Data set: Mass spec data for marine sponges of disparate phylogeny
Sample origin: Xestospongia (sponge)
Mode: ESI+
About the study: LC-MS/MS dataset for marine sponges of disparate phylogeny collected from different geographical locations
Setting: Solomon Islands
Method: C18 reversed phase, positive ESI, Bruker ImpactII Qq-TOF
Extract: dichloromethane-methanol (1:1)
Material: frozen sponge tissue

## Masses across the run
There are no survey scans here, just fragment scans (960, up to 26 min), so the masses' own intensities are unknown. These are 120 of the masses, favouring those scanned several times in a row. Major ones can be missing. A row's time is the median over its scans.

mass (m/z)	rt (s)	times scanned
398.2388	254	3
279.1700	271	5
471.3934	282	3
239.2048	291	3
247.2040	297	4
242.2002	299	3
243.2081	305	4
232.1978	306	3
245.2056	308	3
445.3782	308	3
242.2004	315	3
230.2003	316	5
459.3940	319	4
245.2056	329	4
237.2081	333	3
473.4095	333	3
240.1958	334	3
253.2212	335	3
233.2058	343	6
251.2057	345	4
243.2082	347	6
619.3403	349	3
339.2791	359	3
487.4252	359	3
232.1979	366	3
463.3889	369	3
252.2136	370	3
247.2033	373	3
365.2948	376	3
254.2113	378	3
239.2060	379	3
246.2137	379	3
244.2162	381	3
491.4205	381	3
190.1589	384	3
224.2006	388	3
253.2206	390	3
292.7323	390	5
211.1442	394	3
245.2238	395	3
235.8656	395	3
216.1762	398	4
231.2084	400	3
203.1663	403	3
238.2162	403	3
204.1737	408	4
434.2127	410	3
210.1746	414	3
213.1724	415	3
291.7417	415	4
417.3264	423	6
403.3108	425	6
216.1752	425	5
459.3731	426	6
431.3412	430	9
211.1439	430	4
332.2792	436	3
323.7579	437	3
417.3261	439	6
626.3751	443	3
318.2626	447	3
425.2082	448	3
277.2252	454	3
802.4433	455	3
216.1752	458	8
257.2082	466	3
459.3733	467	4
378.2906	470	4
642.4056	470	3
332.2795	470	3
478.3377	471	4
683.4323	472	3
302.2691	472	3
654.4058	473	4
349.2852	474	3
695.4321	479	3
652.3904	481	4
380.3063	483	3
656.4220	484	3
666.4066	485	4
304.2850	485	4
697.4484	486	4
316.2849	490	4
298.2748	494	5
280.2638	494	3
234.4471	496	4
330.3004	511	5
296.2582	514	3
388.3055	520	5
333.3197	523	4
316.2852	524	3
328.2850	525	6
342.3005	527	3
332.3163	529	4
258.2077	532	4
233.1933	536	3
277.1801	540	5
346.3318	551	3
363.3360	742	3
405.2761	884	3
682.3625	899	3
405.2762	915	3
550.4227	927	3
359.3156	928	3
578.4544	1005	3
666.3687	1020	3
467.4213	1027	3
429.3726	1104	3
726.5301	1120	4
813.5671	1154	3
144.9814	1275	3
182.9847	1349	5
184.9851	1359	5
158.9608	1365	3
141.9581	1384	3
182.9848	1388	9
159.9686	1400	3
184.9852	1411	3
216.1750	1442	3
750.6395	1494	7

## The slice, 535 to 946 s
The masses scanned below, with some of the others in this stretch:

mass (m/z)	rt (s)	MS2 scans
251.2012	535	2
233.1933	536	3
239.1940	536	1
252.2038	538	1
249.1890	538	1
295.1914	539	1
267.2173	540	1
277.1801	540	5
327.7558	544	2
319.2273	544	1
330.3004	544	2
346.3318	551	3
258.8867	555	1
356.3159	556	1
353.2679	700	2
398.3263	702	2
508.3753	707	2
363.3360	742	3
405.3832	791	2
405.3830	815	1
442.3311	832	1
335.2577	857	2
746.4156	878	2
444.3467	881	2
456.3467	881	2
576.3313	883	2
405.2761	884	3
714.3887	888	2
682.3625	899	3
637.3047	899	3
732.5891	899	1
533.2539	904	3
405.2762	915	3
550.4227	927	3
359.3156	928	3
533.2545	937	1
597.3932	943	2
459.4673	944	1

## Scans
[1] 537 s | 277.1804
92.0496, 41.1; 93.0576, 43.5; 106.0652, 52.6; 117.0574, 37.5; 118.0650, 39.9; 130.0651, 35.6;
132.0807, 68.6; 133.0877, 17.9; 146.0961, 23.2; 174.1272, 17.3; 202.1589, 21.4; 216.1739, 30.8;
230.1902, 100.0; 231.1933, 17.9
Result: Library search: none. No confident formula.

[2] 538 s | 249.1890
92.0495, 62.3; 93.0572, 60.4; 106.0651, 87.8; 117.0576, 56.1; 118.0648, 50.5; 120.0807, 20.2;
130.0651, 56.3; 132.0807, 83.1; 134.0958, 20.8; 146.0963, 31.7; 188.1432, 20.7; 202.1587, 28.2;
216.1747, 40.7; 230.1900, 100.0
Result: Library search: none. No confident formula.

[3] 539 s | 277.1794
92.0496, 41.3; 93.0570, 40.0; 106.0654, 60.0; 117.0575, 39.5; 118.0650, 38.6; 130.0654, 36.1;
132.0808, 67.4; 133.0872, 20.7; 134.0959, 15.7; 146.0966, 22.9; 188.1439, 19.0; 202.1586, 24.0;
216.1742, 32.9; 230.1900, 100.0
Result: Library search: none. No confident formula.

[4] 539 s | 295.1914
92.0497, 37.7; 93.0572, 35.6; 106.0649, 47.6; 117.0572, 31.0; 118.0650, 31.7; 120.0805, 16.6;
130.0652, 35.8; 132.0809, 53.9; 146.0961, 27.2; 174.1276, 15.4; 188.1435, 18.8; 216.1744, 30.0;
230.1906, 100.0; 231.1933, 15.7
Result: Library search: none. No confident formula. Small ions: 118.0650 C8H8N+, 106.0649 C7H8N+, 92.0497 C6H6N+.

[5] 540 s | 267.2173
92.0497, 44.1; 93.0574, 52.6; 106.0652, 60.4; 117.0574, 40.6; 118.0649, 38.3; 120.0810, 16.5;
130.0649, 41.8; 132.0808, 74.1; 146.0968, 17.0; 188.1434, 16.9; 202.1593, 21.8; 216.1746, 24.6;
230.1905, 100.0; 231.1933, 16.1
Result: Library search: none. No confident formula. Small ions: 106.0652 C7H8N+, 92.0497 C6H6N+.

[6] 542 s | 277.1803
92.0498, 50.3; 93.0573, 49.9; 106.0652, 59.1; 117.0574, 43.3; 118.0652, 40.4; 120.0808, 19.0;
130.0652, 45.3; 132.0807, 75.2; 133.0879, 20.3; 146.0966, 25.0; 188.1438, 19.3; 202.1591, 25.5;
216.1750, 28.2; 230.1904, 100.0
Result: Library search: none. No confident formula.

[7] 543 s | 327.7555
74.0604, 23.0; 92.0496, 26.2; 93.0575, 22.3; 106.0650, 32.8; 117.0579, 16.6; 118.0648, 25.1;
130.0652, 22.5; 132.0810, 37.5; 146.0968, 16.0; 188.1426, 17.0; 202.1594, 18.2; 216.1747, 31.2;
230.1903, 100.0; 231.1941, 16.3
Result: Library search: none. No confident formula. Small ions: 118.0648 C8H8N+, 106.0650 C7H8N+, 92.0496 C6H6N+, 74.0604 C3H8NO+.

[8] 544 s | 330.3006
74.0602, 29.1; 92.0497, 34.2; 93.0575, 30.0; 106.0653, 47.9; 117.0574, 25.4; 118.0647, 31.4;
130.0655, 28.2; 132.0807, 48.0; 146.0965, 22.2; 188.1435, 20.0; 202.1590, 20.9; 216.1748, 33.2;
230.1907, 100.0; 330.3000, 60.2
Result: Ion formula probably C19H40NO3+.

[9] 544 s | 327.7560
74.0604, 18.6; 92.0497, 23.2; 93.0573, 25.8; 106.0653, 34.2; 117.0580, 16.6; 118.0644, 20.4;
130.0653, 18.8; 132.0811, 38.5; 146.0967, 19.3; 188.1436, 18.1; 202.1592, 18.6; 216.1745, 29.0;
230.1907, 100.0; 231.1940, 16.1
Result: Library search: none. No confident formula. Small ions: 106.0653 C7H8N+, 92.0497 C6H6N+, 74.0604 C3H8NO+.

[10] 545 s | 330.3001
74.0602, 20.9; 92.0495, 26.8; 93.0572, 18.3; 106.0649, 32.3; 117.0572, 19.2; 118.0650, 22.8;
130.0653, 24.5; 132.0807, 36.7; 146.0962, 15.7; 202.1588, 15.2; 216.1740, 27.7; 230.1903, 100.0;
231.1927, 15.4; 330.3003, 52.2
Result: Assigned ions: 106.0649 C7H8N+, 92.0495 C6H6N+, 74.0602 C3H8NO+. Ion formula probably C19H40NO3+.

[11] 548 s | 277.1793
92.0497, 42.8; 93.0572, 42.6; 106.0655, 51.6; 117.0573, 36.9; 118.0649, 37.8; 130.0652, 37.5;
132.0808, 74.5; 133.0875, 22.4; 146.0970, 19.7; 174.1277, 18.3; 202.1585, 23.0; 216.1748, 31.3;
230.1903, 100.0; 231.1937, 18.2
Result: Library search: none. No confident formula.

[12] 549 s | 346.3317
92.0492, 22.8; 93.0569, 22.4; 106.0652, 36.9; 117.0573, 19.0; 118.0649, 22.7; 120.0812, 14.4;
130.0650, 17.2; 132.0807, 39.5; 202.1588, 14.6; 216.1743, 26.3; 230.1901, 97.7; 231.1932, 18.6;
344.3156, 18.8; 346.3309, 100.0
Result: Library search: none. No confident formula. Small ions: 118.0649 C8H8N+, 106.0652 C7H8N+, 92.0492 C6H6N+.

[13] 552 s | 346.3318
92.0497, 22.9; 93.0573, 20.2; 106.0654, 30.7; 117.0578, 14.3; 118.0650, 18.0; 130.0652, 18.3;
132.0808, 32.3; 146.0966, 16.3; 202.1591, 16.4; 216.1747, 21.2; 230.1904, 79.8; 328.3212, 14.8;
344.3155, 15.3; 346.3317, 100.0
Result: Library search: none. No confident formula. Losses from the precursor: H2O to 328.3212. Small ions: 118.0650 C8H8N+, 106.0654 C7H8N+, 92.0497 C6H6N+.

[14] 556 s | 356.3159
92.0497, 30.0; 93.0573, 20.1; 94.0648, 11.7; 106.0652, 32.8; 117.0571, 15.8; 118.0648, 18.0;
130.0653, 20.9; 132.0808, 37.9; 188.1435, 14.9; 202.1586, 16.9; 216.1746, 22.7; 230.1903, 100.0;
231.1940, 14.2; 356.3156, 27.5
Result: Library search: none. Tentative formulas, best first: C21H42NO3+ 0.38. Small ions: 118.0648 C8H8N+, 106.0652 C7H8N+, 94.0648 C6H8N+, 92.0497 C6H6N+.

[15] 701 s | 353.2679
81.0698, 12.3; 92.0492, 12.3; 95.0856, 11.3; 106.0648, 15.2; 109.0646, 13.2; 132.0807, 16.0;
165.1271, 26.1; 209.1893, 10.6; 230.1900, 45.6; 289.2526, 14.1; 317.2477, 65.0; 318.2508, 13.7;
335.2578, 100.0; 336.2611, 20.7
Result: Assigned product ions: 335.2578 C21H35O3+, 317.2477 C21H33O2+, 165.1271 C11H17O+. Ion formula probably C21H37O4+.

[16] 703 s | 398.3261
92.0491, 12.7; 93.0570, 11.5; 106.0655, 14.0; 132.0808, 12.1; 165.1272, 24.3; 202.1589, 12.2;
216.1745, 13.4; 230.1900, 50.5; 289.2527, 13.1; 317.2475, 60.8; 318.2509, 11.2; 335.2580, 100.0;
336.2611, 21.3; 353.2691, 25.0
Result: C23H44NO4+; most likely C23H40O4 as [M+NH4]+. No structure assigned.

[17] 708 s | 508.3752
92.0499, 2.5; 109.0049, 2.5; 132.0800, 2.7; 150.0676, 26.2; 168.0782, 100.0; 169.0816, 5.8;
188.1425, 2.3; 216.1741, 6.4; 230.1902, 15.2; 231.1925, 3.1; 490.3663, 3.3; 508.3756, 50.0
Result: Composition C26H55NO6P+; not identified further.
Structure candidates for C26H54NO6P [M+H]+, most likely first:
- CCCCCCCCCCCCCCCCCC(=O)OCC(O)COP(=O)([O-])CC[N+](C)(C)C (in silico) (0.14)
- CCCCCCCCCCCCCCCCOCC(COP(=O)([O-])CC[N+](C)(C)C)OC(C)=O (0.04)
- something else (0.82)

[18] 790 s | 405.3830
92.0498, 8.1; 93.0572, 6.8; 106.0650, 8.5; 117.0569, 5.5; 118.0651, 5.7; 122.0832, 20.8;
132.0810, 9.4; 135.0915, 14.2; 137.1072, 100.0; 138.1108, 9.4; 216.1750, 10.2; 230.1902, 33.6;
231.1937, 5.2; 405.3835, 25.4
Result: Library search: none. Tentative formulas, best first: C26H49N2O+ 0.59. Top candidate: [M+H]+ of C26H48N2O. Assuming C26H49N2O+: fragment formulas: 137.1072 C8H13N2+, 135.0915 C8H11N2+, 106.0650 C7H8N+.

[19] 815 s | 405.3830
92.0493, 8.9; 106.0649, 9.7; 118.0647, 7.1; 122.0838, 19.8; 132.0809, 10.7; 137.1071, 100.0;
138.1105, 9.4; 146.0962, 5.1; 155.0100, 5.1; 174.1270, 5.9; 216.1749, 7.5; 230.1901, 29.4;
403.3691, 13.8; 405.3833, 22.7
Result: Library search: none. Tentative formulas, best first: C26H49N2O+ 0.68. Top candidate: [M+H]+ of C26H48N2O. Small ions: 137.1071 C8H13N2+, 118.0647 C8H8N+, 106.0649 C7H8N+, 92.0493 C6H6N+.

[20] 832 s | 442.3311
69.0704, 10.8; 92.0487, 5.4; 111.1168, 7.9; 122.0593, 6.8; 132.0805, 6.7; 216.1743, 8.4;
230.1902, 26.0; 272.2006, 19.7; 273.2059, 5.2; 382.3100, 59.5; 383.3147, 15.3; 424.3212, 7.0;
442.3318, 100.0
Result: Assigned ions: 382.3100 C26H40NO+, 272.2006 C18H26NO+. C28H44NO3+; most likely C28H43NO3 as [M+H]+. No structure assigned.

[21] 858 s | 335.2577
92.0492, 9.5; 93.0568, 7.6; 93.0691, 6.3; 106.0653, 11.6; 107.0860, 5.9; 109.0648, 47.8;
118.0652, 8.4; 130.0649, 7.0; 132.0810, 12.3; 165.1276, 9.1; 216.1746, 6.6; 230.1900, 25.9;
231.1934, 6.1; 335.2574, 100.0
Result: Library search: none. No confident formula. Small ions: 118.0652 C8H8N+, 107.0860 C8H11+, 106.0653 C7H8N+, 92.0492 C6H6N+.

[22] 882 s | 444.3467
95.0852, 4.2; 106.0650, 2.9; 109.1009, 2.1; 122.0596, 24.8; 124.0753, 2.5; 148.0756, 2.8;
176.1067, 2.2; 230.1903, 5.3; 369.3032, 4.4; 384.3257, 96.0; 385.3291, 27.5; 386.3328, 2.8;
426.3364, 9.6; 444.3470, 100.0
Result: Fragment formulas: 426.3364 C28H44NO2+, 384.3257 C26H42NO+, 122.0596 C7H8NO+, 95.0852 C7H11+. Level 4: C28H46NO3+.

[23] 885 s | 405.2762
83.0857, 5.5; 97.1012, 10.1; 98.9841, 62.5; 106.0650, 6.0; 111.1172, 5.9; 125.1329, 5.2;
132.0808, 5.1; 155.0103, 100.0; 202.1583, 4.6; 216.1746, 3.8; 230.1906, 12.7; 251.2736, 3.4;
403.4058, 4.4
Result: Assigned product ions: 155.0103 C3H8O5P+, 98.9841 H4O4P+, 97.1012 C7H13+. Ion formula probably C21H42O5P+.
Structure candidates for C21H41O5P [M+H]+, most likely first:
- 1-o-(9z-octadecenyl)-glycero-2,3-cyclic-phosphate, CCCCCCCCC=CCCCCCCCCOCC1COP(=O)(O)O1 (0.18)
- something else (0.82)

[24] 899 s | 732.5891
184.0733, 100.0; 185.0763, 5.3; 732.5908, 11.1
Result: Probably PC O-33:1, C41H82NO7P, as [M+H]+. This scan alone may not settle the call.

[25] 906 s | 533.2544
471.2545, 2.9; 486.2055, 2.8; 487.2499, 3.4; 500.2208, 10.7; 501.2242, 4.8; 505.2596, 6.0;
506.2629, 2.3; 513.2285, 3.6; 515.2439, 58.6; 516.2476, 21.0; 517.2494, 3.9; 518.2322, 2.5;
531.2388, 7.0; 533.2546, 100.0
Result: Assigned product ions: 515.2439 C33H31N4O2+, 505.2596 C32H33N4O2+, 487.2499 C32H31N4O+, 471.2545 C32H31N4+. Ion formula probably C33H33N4O3+.

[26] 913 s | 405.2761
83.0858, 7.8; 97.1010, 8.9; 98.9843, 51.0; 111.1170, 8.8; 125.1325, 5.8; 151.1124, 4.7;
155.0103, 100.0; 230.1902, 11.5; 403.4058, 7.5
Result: Ion formula probably C21H42O5P+.
Structure candidates for C21H41O5P [M+H]+, most likely first:
- 1-o-(9z-octadecenyl)-glycero-2,3-cyclic-phosphate, CCCCCCCCC=CCCCCCCCCOCC1COP(=O)(O)O1 (0.18)
- something else (0.82)

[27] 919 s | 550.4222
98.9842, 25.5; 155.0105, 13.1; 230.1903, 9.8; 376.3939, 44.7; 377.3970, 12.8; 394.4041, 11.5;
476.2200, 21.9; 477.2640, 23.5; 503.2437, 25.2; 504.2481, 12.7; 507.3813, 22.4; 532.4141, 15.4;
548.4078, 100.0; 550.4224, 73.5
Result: Fragments: 532.4141 C29H59NO5P+, 507.3813 C27H56O6P+, 376.3939 C26H50N+, 98.9842 H4O4P+. Composition C29H61NO6P+; not identified further.

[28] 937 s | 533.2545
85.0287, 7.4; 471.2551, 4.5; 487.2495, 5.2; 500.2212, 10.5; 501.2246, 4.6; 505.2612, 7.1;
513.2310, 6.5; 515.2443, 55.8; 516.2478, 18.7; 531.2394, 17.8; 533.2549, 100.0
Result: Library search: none. Tentative formulas, best first: C32H37O7+ 0.58; C20H41N2O14+ 0.24. Losses from the precursor: H2O to 515.2443, CO to 505.2612. Small ions: 85.0287 C4H5O2+.

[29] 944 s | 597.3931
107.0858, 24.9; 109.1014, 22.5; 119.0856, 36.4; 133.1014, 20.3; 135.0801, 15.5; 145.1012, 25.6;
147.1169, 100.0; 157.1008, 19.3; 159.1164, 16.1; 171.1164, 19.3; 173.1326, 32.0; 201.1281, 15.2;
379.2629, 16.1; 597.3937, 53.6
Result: Assigned product ions: 173.1326 C13H17+, 147.1169 C11H15+, 145.1012 C11H13+, 119.0856 C9H11+. Composition C40H53O4+; not identified further. Likely class: Prenol lipids.

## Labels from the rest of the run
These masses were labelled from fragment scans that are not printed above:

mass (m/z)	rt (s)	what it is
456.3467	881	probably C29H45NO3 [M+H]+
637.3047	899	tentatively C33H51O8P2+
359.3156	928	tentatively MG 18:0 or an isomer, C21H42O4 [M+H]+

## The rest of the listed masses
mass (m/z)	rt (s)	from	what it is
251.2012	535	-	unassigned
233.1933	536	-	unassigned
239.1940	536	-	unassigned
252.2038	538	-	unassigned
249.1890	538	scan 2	unassigned
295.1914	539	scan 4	unassigned
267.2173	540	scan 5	unassigned
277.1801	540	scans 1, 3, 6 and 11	unassigned
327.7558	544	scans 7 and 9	unassigned
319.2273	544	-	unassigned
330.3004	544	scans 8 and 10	tentatively C19H40NO3+
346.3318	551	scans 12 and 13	unassigned
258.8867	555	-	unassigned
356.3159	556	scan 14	unassigned
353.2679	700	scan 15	tentatively C21H37O4+
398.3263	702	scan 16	probably C23H40O4 [M+NH4]+
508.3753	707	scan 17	C26H55NO6P+
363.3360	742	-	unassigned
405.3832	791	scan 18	unassigned
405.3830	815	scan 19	unassigned
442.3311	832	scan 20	probably C28H43NO3 [M+H]+
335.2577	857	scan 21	unassigned
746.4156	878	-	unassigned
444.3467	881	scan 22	C28H46NO3+
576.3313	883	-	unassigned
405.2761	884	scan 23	tentatively C21H42O5P+
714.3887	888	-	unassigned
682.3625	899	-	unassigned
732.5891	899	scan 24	likely PC O-33:1, C41H82NO7P [M+H]+
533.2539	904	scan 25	tentatively C33H33N4O3+
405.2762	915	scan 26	tentatively C21H42O5P+
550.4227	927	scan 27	probably C29H61NO6P+
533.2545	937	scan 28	unassigned
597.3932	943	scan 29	C40H53O4+
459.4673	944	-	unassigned